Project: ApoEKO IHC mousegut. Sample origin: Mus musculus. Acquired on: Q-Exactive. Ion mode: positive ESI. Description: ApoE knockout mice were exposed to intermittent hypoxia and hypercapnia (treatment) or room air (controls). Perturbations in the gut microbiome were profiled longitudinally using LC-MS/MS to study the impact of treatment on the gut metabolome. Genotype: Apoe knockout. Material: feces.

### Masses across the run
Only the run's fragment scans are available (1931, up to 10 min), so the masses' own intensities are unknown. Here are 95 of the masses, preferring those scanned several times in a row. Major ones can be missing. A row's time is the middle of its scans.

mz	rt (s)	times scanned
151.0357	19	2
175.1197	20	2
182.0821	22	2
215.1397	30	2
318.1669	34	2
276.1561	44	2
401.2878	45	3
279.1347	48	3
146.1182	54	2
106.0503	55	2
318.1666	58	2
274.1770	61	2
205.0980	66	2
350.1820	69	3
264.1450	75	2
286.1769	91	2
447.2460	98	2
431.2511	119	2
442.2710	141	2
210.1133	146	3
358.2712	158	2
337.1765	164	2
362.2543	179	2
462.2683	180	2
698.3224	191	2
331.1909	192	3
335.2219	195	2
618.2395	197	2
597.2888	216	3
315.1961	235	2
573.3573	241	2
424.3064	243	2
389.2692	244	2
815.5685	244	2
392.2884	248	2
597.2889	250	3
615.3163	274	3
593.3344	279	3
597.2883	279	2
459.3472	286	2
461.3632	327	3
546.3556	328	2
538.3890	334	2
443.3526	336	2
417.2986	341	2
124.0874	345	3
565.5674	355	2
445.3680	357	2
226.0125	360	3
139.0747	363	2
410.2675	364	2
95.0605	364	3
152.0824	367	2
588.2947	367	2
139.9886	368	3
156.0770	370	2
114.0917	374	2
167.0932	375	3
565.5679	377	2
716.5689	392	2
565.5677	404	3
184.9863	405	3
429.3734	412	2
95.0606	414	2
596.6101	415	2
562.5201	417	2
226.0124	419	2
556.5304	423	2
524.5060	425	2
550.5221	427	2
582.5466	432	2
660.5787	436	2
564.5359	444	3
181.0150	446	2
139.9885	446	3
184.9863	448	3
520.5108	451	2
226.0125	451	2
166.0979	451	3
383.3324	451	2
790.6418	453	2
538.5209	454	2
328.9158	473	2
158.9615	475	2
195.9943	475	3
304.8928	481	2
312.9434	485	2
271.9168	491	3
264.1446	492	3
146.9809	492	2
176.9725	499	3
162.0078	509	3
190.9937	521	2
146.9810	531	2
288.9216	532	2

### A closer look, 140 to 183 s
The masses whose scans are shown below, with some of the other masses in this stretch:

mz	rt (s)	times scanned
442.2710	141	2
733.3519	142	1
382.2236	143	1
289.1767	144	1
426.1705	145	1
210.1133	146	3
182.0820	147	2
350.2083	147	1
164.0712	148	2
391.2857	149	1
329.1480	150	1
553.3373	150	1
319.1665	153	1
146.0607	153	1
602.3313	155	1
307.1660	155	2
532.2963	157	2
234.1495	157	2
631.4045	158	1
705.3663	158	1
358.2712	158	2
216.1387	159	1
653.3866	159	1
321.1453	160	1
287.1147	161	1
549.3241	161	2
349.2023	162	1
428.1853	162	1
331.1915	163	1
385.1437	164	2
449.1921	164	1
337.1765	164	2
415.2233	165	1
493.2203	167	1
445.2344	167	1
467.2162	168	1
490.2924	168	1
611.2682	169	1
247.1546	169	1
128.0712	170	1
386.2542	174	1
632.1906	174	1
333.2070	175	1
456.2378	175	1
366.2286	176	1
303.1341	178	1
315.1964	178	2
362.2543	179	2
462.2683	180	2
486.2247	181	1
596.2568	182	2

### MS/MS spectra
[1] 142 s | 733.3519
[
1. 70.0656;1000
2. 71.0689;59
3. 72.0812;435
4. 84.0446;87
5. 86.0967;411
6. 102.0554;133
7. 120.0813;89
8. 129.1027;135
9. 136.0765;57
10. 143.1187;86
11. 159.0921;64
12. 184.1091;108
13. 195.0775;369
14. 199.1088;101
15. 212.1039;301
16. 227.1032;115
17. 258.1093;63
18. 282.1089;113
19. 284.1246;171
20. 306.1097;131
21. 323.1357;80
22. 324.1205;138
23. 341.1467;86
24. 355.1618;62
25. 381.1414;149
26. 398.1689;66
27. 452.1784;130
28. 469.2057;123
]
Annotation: Tentative composition C33H49N8O11+. Confidence 0.71.
Peak assignments: 469.2057 = C19H29N6O8+ | 452.1784 = C19H26N5O8+ | 398.1689 = C16H24N5O7+ | 284.1246 = C12H18N3O5+ | 282.1089 = C12H16N3O5+ | 258.1093 = C10H16N3O5+ | 227.1032 = C10H15N2O4+ | 212.1039 = C9H14N3O3+ | 199.1088 = C9H15N2O3+ | 195.0775 = C9H11N2O3+ | 184.1091 = C8H14N3O2+ | 159.0921 = C10H11N2+ | 143.1187 = C7H15N2O+ | 136.0765 = C8H10NO+ | 129.1027 = C6H13N2O+ | 120.0813 = C8H10N+ | 102.0554 = C4H8NO2+ | 86.0967 = C5H12N+ | 84.0446 = C4H6NO+ | 72.0812 = C4H10N+ | 70.0656 = C4H8N+

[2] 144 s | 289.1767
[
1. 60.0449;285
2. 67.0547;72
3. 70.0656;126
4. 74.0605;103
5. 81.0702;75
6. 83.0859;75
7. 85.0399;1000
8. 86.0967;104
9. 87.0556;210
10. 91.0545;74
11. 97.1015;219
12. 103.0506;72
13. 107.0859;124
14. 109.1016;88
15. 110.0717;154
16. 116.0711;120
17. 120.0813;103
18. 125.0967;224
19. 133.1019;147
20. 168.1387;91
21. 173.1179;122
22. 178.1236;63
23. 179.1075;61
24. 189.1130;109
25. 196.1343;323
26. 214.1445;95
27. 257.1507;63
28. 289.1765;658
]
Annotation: Mass differences fit C8H13NO5 to 86.0967. Small ions: 173.1179 C9H17O3+, 168.1387 C10H18NO+, 133.1019 C10H13+, 125.0967 C8H13O+, 116.0711 C5H10NO2+, 110.0717 C5H8N3+, 109.1016 C8H13+, 107.0859 C8H11+, 103.0506 C3H7N2O2+, 97.1015 C7H13+, 91.0545 C7H7+, 87.0556 C3H7N2O+, 86.0967 C5H12N+, 85.0399 C3H5N2O+, 83.0859 C6H11+, 81.0702 C6H9+, 74.0605 C3H8NO+, 70.0656 C4H8N+, 67.0547 C5H7+, 60.0449 C2H6NO+. Candidate ion formulas, none certain: C13H25N2O5+ 0.40.

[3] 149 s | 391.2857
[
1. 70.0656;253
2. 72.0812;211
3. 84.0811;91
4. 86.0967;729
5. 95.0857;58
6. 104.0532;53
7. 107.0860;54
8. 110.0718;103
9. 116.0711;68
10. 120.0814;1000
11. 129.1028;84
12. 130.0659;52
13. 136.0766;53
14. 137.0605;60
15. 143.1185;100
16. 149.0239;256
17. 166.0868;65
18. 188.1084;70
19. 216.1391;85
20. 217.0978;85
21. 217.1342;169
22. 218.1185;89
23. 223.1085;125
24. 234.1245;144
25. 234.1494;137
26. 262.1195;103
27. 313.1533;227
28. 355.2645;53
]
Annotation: Small ions: 143.1185 C7H15N2O+, 137.0605 C8H9O2+, 136.0766 C8H10NO+, 130.0659 C9H8N+, 129.1028 C6H13N2O+, 120.0814 C8H10N+, 116.0711 C5H10NO2+, 110.0718 C5H8N3+, 107.0860 C8H11+, 95.0857 C7H11+, 86.0967 C5H12N+, 84.0811 C5H10N+, 72.0812 C4H10N+, 70.0656 C4H8N+.

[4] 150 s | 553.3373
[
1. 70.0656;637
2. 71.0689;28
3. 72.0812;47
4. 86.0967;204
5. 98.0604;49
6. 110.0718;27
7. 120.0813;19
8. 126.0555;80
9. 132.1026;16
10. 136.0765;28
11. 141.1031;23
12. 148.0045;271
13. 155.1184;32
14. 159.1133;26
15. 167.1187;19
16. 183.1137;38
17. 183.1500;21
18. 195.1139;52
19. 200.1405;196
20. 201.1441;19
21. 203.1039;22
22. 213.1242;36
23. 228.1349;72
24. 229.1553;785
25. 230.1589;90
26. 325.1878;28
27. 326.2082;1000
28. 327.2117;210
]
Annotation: [M+H]+ of C26H44N6O7; a weak lead is CCC(C)C(NC(=O)C(N)CC(N)=O)C(=O)N1CCCC1C(=O)N1CCCC1C(=O)NC(CC(C)C)C(=O)O or something close to it. Confidence 0.53. Likely class: Polypeptides.
Peak assignments: 326.2082 = C16H28N3O4+ | 229.1553 = C11H21N2O3+ | 228.1349 = C10H18N3O3+ | 200.1405 = C9H18N3O2+ | 195.1139 = C10H15N2O2+ | 126.0555 = C6H8NO2+ | 98.0604 = C5H8NO+ | 86.0967 = C5H12N+ | 72.0812 = C4H10N+ | 70.0656 = C4H8N+

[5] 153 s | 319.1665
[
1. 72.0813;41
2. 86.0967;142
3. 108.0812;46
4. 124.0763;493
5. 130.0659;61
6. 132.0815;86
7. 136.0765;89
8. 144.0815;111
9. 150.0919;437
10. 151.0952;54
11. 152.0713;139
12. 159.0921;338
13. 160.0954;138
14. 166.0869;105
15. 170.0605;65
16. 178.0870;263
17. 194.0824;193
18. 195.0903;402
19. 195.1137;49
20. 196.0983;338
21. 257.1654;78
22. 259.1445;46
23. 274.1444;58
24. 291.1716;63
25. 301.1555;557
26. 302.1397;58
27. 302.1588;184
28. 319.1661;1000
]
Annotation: The ion is C17H23N2O4+. A better scan would help confirm this. Confidence 0.92.
Peak assignments: 319.1661 = C17H23N2O4+ precursor | 302.1397 = C17H20NO4+ (loss of NH3) | 301.1555 = C17H21N2O3+ (loss of H2O) | 291.1716 = C16H23N2O3+ (loss of CO) | 274.1444 = C16H20NO3+ (loss of CH3NO) | 259.1445 = C15H19N2O2+ (loss of C2H4O2) | 257.1654 = C16H21N2O+ (loss of CH2O3) | 196.0983 = C10H14NO3+ | 195.1137 = C10H15N2O2+ | 195.0903 = C10H13NO3+• | 194.0824 = C10H12NO3+ | 178.0870 = C10H12NO2+ | 170.0605 = C11H8NO+ | 166.0869 = C9H12NO2+ | 159.0921 = C10H11N2+ | 152.0713 = C8H10NO2+ | 150.0919 = C9H12NO+ | 144.0815 = C10H10N+ | 136.0765 = C8H10NO+ | 132.0815 = C9H10N+ | 130.0659 = C9H8N+ | 124.0763 = C7H10NO+ | 108.0812 = C7H10N+ | 86.0967 = C5H12N+ | 72.0813 = C4H10N+

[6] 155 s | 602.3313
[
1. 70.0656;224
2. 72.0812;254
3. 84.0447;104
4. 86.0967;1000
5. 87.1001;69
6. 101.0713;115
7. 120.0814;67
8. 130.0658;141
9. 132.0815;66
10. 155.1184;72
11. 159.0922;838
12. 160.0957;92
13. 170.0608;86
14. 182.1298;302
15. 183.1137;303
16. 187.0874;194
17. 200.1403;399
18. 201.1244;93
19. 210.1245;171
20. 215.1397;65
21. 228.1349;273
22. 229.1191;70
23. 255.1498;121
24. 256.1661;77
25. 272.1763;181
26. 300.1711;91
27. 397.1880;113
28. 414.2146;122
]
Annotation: Tentative composition C29H44N7O7+. Confidence 0.52.
Peak assignments: 414.2146 = C21H28N5O4+ | 397.1880 = C21H25N4O4+ | 300.1711 = C17H22N3O2+ | 272.1763 = C16H22N3O+ | 256.1661 = C12H22N3O3+ | 255.1498 = C16H19N2O+ | 229.1191 = C10H17N2O4+ | 228.1349 = C10H18N3O3+ | 215.1397 = C10H19N2O3+ | 210.1245 = C10H16N3O2+ | 201.1244 = C9H17N2O3+ | 200.1403 = C9H18N3O2+ | 187.0874 = C11H11N2O+ | 183.1137 = C9H15N2O2+ | 182.1298 = C9H16N3O+ | 170.0608 = C11H8NO+ | 159.0922 = C10H11N2+ | 155.1184 = C8H15N2O+ | 132.0815 = C9H10N+ | 130.0658 = C9H8N+ | 120.0814 = C8H10N+ | 101.0713 = C4H9N2O+ | 86.0967 = C5H12N+ | 84.0447 = C4H6NO+ | 72.0812 = C4H10N+ | 70.0656 = C4H8N+

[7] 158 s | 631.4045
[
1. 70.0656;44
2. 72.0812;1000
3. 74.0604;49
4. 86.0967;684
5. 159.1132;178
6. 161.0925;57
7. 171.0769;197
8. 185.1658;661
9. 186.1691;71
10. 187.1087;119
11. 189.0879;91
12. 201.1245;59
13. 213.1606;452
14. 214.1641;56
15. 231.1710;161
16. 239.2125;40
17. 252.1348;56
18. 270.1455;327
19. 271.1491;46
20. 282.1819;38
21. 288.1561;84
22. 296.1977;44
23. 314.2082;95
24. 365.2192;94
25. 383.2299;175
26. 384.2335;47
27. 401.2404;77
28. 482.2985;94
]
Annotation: [M+H]+ of C29H54N6O9; a weak lead is CC(C)CC(N)C(=O)NC(C(=O)NC(C(=O)NC(C(=O)NC(CO)C(=O)NC(CC(C)C)C(=O)O)C(C)C)C(C)O)C(C)C or something close to it. Confidence 0.51.
Peak assignments: 482.2985 = C23H40N5O6+ | 401.2404 = C18H33N4O6+ | 314.2082 = C15H28N3O4+ | 296.1977 = C15H26N3O3+ | 288.1561 = C12H22N3O5+ | 270.1455 = C12H20N3O4+ | 252.1348 = C12H18N3O3+ | 231.1710 = C11H23N2O3+ | 213.1606 = C11H21N2O2+ | 201.1245 = C9H17N2O3+ | 189.0879 = C7H13N2O4+ | 187.1087 = C8H15N2O3+ | 185.1658 = C10H21N2O+ | 171.0769 = C7H11N2O3+ | 161.0925 = C6H13N2O3+ | 159.1132 = C7H15N2O2+ | 86.0967 = C5H12N+ | 74.0604 = C3H8NO+ | 72.0812 = C4H10N+ | 70.0656 = C4H8N+

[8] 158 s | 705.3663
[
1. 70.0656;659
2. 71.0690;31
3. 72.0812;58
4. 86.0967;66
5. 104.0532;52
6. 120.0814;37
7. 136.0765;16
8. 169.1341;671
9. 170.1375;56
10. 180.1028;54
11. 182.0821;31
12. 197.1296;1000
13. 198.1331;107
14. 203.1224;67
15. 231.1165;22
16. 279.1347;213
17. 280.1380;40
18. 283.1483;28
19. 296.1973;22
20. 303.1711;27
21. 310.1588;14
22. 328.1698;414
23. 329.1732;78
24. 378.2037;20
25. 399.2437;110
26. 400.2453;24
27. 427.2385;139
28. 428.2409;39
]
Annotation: Ion C34H53N6O8S+, likely [M+H]+ of C34H52N6O8S; structure open. Confidence 0.82. Likely class: Polypeptides.
Chance of each structure for C34H52N6O8S [M+H]+: CSCCC(NC(=O)C(NC(=O)C1CCCN1)C(C)C)C(=O)NC(C(=O)N1CCCC1C(=O)NC(Cc1ccc(O)cc1)C(=O)O)C(C)C (in silico) 11% | other 89%
Peak assignments: 279.1347 = C14H19N2O4+ | 203.1224 = C9H19N2OS+ | 197.1296 = C10H17N2O2+ | 180.1028 = C10H14NO2+ | 169.1341 = C9H17N2O+ | 104.0532 = C4H10NS+ | 86.0967 = C5H12N+ | 72.0812 = C4H10N+ | 70.0656 = C4H8N+

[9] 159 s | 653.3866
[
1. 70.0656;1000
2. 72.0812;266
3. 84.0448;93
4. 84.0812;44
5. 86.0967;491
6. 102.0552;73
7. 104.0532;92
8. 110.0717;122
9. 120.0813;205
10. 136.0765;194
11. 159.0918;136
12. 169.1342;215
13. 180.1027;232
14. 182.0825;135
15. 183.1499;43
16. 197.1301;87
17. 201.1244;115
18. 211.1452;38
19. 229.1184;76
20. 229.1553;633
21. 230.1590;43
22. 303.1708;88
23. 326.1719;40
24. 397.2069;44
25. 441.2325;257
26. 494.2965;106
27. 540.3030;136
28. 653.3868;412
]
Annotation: Appears at about the same time as scan 7, and together they fit one molecule, C29H54N6O9, as [M+H]+ there and [M+Na]+ here. So this ion is probably C29H54N6NaO9+.
Peak assignments: 653.3868 = C29H54N6NaO9+ precursor | 494.2965 = C22H41N5NaO6+ | 326.1719 = C15H24N3O5+ | 303.1708 = C17H23N2O3+ | 229.1553 = C11H21N2O3+ | 201.1244 = C9H17N2O3+ | 183.1499 = C10H19N2O+ | 182.0825 = C9H12NO3+ | 180.1027 = C10H14NO2+ | 169.1342 = C9H17N2O+ | 159.0918 = C10H11N2+ | 136.0765 = C8H10NO+ | 120.0813 = C8H10N+ | 110.0717 = C5H8N3+ | 102.0552 = C4H8NO2+ | 86.0967 = C5H12N+ | 84.0812 = C5H10N+ | 84.0448 = C4H6NO+ | 72.0812 = C4H10N+ | 70.0656 = C4H8N+

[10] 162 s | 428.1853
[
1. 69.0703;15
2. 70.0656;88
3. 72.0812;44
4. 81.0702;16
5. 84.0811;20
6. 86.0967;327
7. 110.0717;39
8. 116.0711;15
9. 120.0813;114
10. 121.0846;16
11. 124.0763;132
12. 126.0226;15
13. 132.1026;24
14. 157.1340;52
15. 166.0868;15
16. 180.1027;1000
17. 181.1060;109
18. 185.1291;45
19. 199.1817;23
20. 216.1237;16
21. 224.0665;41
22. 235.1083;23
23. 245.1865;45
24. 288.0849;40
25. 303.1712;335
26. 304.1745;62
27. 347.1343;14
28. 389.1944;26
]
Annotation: Small ions: 157.1340 C8H17N2O+, 124.0763 C7H10NO+, 120.0813 C8H10N+, 86.0967 C5H12N+, 70.0656 C4H8N+. Candidate ion formulas, none certain: C19H30N3O6S+ 0.46.

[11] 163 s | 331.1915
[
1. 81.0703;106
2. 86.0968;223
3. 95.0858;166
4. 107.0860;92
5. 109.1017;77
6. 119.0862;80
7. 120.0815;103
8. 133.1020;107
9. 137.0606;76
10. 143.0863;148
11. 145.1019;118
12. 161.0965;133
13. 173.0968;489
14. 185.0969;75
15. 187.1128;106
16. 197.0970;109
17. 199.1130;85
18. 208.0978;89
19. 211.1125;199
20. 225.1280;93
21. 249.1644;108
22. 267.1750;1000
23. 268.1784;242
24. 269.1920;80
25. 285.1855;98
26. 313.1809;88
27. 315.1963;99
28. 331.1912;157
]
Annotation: Formula only (level 4): ion C20H27O4+; adduct uncertain.
Peak assignments: 331.1912 = C20H27O4+ precursor | 313.1809 = C20H25O3+ (loss of H2O) | 285.1855 = C19H25O2+ (loss of CH2O2) | 269.1920 = C19H25O+ (loss of CH2O3) | 267.1750 = C19H23O+ (loss of CH2O2 + H2O) | 249.1644 = C19H21+ | 225.1280 = C16H17O+ | 211.1125 = C15H15O+ | 199.1130 = C14H15O+ | 197.0970 = C14H13O+ | 187.1128 = C13H15O+ | 185.0969 = C13H13O+ | 173.0968 = C12H13O+ | 161.0965 = C11H13O+ | 145.1019 = C11H13+ | 143.0863 = C11H11+ | 137.0606 = C8H9O2+ | 133.1020 = C10H13+ | 119.0862 = C9H11+ | 109.1017 = C8H13+ | 107.0860 = C8H11+ | 95.0858 = C7H11+ | 81.0703 = C6H9+

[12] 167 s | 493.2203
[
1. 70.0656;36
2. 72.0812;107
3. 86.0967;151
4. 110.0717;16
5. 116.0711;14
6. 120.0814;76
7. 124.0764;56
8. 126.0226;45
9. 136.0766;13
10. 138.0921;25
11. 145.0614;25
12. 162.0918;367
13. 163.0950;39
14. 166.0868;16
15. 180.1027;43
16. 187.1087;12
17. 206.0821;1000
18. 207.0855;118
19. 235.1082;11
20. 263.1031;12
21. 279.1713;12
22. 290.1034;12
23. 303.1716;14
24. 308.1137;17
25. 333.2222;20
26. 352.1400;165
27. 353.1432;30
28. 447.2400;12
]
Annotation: Small ions: 124.0764 C7H10NO+, 120.0814 C8H10N+, 86.0967 C5H12N+, 72.0812 C4H10N+.

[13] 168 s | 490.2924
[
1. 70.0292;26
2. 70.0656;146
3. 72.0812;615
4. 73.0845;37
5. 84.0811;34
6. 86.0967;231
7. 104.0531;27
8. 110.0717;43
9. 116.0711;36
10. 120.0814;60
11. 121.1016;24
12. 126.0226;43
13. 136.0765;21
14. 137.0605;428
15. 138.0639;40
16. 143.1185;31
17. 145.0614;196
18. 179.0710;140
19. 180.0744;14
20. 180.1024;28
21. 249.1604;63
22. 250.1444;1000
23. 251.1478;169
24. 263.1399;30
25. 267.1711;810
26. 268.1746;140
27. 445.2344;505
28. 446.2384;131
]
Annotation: Tentative composition C26H40N3O6+. Confidence 0.55.
Peak assignments: 445.2344 = C24H33N2O6+ (loss of C2H7N) | 267.1711 = C14H23N2O3+ | 250.1444 = C14H20NO3+ | 249.1604 = C14H21N2O2+ | 179.0710 = C10H11O3+ | 145.0614 = C5H9N2O3+ | 137.0605 = C8H9O2+ | 120.0814 = C8H10N+ | 110.0717 = C5H8N3+ | 86.0967 = C5H12N+ | 72.0812 = C4H10N+ | 70.0656 = C4H8N+

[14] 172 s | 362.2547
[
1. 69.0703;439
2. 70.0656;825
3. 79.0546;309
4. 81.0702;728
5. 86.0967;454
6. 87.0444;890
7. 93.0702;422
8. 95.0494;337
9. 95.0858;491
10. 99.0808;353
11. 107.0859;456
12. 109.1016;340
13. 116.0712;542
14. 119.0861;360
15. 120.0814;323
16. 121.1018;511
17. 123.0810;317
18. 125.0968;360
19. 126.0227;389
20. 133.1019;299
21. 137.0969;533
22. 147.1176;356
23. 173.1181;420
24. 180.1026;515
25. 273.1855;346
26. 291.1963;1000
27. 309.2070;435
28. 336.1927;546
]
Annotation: The ion is C18H36NO6+. Confidence 1.00.
Peak assignments: 309.2070 = C18H29O4+ (loss of 2 H2O + NH3) | 291.1963 = C18H27O3+ | 273.1855 = C18H25O2+ | 180.1026 = C10H14NO2+ | 173.1181 = C9H17O3+ | 147.1176 = C11H15+ | 137.0969 = C9H13O+ | 133.1019 = C10H13+ | 125.0968 = C8H13O+ | 123.0810 = C8H11O+ | 121.1018 = C9H13+ | 119.0861 = C9H11+ | 109.1016 = C8H13+ | 107.0859 = C8H11+ | 99.0808 = C6H11O+ | 95.0858 = C7H11+ | 95.0494 = C6H7O+ | 93.0702 = C7H9+ | 87.0444 = C4H7O2+ | 81.0702 = C6H9+ | 79.0546 = C6H7+ | 69.0703 = C5H9+

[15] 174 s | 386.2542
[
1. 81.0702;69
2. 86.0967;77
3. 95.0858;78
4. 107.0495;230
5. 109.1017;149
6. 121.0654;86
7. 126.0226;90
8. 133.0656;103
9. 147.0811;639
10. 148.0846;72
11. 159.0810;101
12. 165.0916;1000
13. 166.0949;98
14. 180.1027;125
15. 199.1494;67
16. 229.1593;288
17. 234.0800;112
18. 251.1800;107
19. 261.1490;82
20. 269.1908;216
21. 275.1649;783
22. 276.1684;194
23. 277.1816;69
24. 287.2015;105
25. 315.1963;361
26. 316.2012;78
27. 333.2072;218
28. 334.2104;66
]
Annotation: Tentative composition C20H36NO6+. Confidence 0.68.
Peak assignments: 333.2072 = C20H29O4+ (loss of 2 H2O + NH3) | 315.1963 = C20H27O3+ | 287.2015 = C19H27O2+ | 277.1816 = C17H25O3+ | 275.1649 = C17H23O3+ | 269.1908 = C19H25O+ | 251.1800 = C19H23+ | 199.1494 = C15H19+ | 180.1027 = C10H14NO2+ | 165.0916 = C10H13O2+ | 159.0810 = C11H11O+ | 147.0811 = C10H11O+ | 133.0656 = C9H9O+ | 121.0654 = C8H9O+ | 109.1017 = C8H13+ | 107.0495 = C7H7O+ | 95.0858 = C7H11+ | 81.0702 = C6H9+

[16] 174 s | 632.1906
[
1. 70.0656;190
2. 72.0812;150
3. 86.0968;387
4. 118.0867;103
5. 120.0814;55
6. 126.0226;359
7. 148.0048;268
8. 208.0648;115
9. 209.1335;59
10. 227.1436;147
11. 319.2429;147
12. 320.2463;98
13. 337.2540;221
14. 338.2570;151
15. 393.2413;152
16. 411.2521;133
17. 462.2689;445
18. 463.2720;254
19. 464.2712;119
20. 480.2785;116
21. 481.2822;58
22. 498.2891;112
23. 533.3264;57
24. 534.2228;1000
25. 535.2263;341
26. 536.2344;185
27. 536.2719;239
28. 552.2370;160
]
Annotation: Small ions: 120.0814 C8H10N+, 118.0867 C5H12NO2+, 86.0968 C5H12N+, 72.0812 C4H10N+, 70.0656 C4H8N+.

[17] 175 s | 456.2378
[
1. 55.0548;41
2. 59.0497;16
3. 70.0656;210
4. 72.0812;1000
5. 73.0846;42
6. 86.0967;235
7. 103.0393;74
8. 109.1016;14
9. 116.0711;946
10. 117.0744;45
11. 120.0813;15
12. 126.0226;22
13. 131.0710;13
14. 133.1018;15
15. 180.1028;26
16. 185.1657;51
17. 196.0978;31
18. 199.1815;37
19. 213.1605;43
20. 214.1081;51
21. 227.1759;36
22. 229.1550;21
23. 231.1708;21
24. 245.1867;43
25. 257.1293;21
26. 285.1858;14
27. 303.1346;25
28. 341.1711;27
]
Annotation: Small ions: 116.0711 C5H10NO2+, 103.0393 C4H7O3+, 86.0967 C5H12N+, 72.0812 C4H10N+, 70.0656 C4H8N+.

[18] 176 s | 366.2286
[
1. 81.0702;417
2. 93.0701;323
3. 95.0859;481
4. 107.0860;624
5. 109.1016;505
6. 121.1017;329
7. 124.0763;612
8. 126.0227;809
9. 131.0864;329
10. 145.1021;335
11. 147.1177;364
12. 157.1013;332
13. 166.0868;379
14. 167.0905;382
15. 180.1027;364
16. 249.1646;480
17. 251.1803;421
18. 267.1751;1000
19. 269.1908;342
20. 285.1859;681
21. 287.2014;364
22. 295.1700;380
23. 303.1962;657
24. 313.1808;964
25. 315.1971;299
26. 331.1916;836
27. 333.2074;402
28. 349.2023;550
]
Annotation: The ion is C20H32NO5+. Confidence 0.91.
Peak assignments: 349.2023 = C20H29O5+ (loss of NH3) | 331.1916 = C20H27O4+ (loss of H2O + NH3) | 313.1808 = C20H25O3+ (loss of 2 H2O + NH3) | 303.1962 = C19H27O3+ (loss of CH5NO2) | 295.1700 = C20H23O2+ | 287.2014 = C19H27O2+ (loss of CH5NO3) | 285.1859 = C19H25O2+ | 269.1908 = C19H25O+ | 267.1751 = C19H23O+ | 251.1803 = C19H23+ | 249.1646 = C19H21+ | 180.1027 = C10H14NO2+ | 166.0868 = C9H12NO2+ | 157.1013 = C12H13+ | 147.1177 = C11H15+ | 145.1021 = C11H13+ | 131.0864 = C10H11+ | 121.1017 = C9H13+ | 109.1016 = C8H13+ | 107.0860 = C8H11+ | 95.0859 = C7H11+ | 93.0701 = C7H9+ | 81.0702 = C6H9+

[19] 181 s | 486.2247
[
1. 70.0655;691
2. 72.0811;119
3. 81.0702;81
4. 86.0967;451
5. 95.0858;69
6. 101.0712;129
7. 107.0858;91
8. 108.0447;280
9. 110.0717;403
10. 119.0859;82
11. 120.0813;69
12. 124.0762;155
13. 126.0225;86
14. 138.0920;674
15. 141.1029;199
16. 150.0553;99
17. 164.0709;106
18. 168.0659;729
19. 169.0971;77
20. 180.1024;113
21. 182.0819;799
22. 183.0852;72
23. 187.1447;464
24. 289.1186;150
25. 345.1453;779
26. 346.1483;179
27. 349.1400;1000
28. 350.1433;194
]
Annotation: Small ions: 168.0659 C8H10NO3+, 141.1029 C7H13N2O+, 138.0920 C8H12NO+, 124.0762 C7H10NO+, 120.0813 C8H10N+, 119.0859 C9H11+, 110.0717 C5H8N3+, 108.0447 C6H6NO+, 107.0858 C8H11+, 101.0712 C4H9N2O+, 95.0858 C7H11+, 86.0967 C5H12N+, 81.0702 C6H9+, 72.0811 C4H10N+, 70.0655 C4H8N+. Candidate ion formulas, none certain: C25H32N3O7+ 0.40.

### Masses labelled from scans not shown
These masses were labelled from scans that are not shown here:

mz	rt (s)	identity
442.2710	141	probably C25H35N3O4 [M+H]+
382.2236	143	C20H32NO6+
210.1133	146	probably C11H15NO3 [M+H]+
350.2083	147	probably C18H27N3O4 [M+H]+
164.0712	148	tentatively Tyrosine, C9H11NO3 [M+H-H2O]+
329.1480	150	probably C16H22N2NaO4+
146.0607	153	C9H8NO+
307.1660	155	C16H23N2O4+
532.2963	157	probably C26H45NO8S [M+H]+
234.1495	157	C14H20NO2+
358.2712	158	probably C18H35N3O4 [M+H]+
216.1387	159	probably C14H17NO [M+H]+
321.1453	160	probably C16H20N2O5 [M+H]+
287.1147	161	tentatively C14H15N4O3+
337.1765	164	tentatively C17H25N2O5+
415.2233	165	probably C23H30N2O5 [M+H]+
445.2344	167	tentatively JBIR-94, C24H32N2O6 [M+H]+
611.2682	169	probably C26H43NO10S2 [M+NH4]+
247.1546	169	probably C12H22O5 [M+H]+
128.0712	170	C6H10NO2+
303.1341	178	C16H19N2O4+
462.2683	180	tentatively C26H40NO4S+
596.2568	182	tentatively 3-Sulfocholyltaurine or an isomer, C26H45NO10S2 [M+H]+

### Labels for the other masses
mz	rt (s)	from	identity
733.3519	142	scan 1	tentatively C33H49N8O11+
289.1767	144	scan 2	unlabelled
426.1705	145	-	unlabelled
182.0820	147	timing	probably [M+H]+ of the molecule that gives 164.0712 (tentatively Tyrosine)
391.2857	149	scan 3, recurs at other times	unlabelled (perhaps background, or a peak's tail)
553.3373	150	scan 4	tentatively CCC(C)C(NC(=O)C(N)CC(N)=O)C(=O)N1CCCC1C(=O)N1CCCC1C(=O)NC(CC(C)C)C(=O)O or an isomer, C26H44N6O7 [M+H]+
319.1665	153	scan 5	probably C17H23N2O4+
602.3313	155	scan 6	tentatively C29H44N7O7+
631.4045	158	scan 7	tentatively CC(C)CC(N)C(=O)NC(C(=O)NC(C(=O)NC(C(=O)NC(CO)C(=O)NC(CC(C)C)C(=O)O)C(C)C)C(C)O)C(C)C or an isomer, C29H54N6O9 [M+H]+
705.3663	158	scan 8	probably C34H52N6O8S [M+H]+
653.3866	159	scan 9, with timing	probably [M+Na]+ of the molecule that gives 631.4045 (C29H54N6O9)
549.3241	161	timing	probably [M+NH4]+ of the molecule that gives 532.2963 (C26H45NO8S)
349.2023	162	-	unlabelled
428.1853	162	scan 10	unlabelled
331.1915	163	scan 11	C20H27O4+
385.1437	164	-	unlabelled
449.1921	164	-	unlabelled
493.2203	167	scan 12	unlabelled
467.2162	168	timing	probably [M+Na]+ of the molecule that gives 445.2344 (tentatively JBIR-94)
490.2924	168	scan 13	tentatively C26H40N3O6+
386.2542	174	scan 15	tentatively C20H36NO6+
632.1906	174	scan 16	unlabelled
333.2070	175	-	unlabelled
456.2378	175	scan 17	unlabelled
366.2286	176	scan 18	C20H32NO5+
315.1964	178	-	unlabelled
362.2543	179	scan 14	C18H36NO6+
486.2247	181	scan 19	unlabelled

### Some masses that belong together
- At 148 s, 2 masses probably come from one molecule, tentatively Tyrosine (C9H11NO3): 164.0712 [M+H-H2O]+ and 182.0820 [M+H]+.
- At 157 s, 2 masses probably come from one molecule, C26H45NO8S: 532.2963 [M+H]+ and 549.3241 [M+NH4]+.
- At 158 s, 2 masses probably come from one molecule, tentatively CC(C)CC(N)C(=O)NC(C(=O)NC(C(=O)NC(C(=O)NC(CO)C(=O)NC(CC(C)C)C(=O)O)C(C)C)C(C)O)C(C)C or an isomer (C29H54N6O9): 631.4045 [M+H]+ and 653.3866 [M+Na]+.
- At 167 s, 2 masses probably come from one molecule, tentatively JBIR-94 (C24H32N2O6): 445.2344 [M+H]+ and 467.2162 [M+Na]+.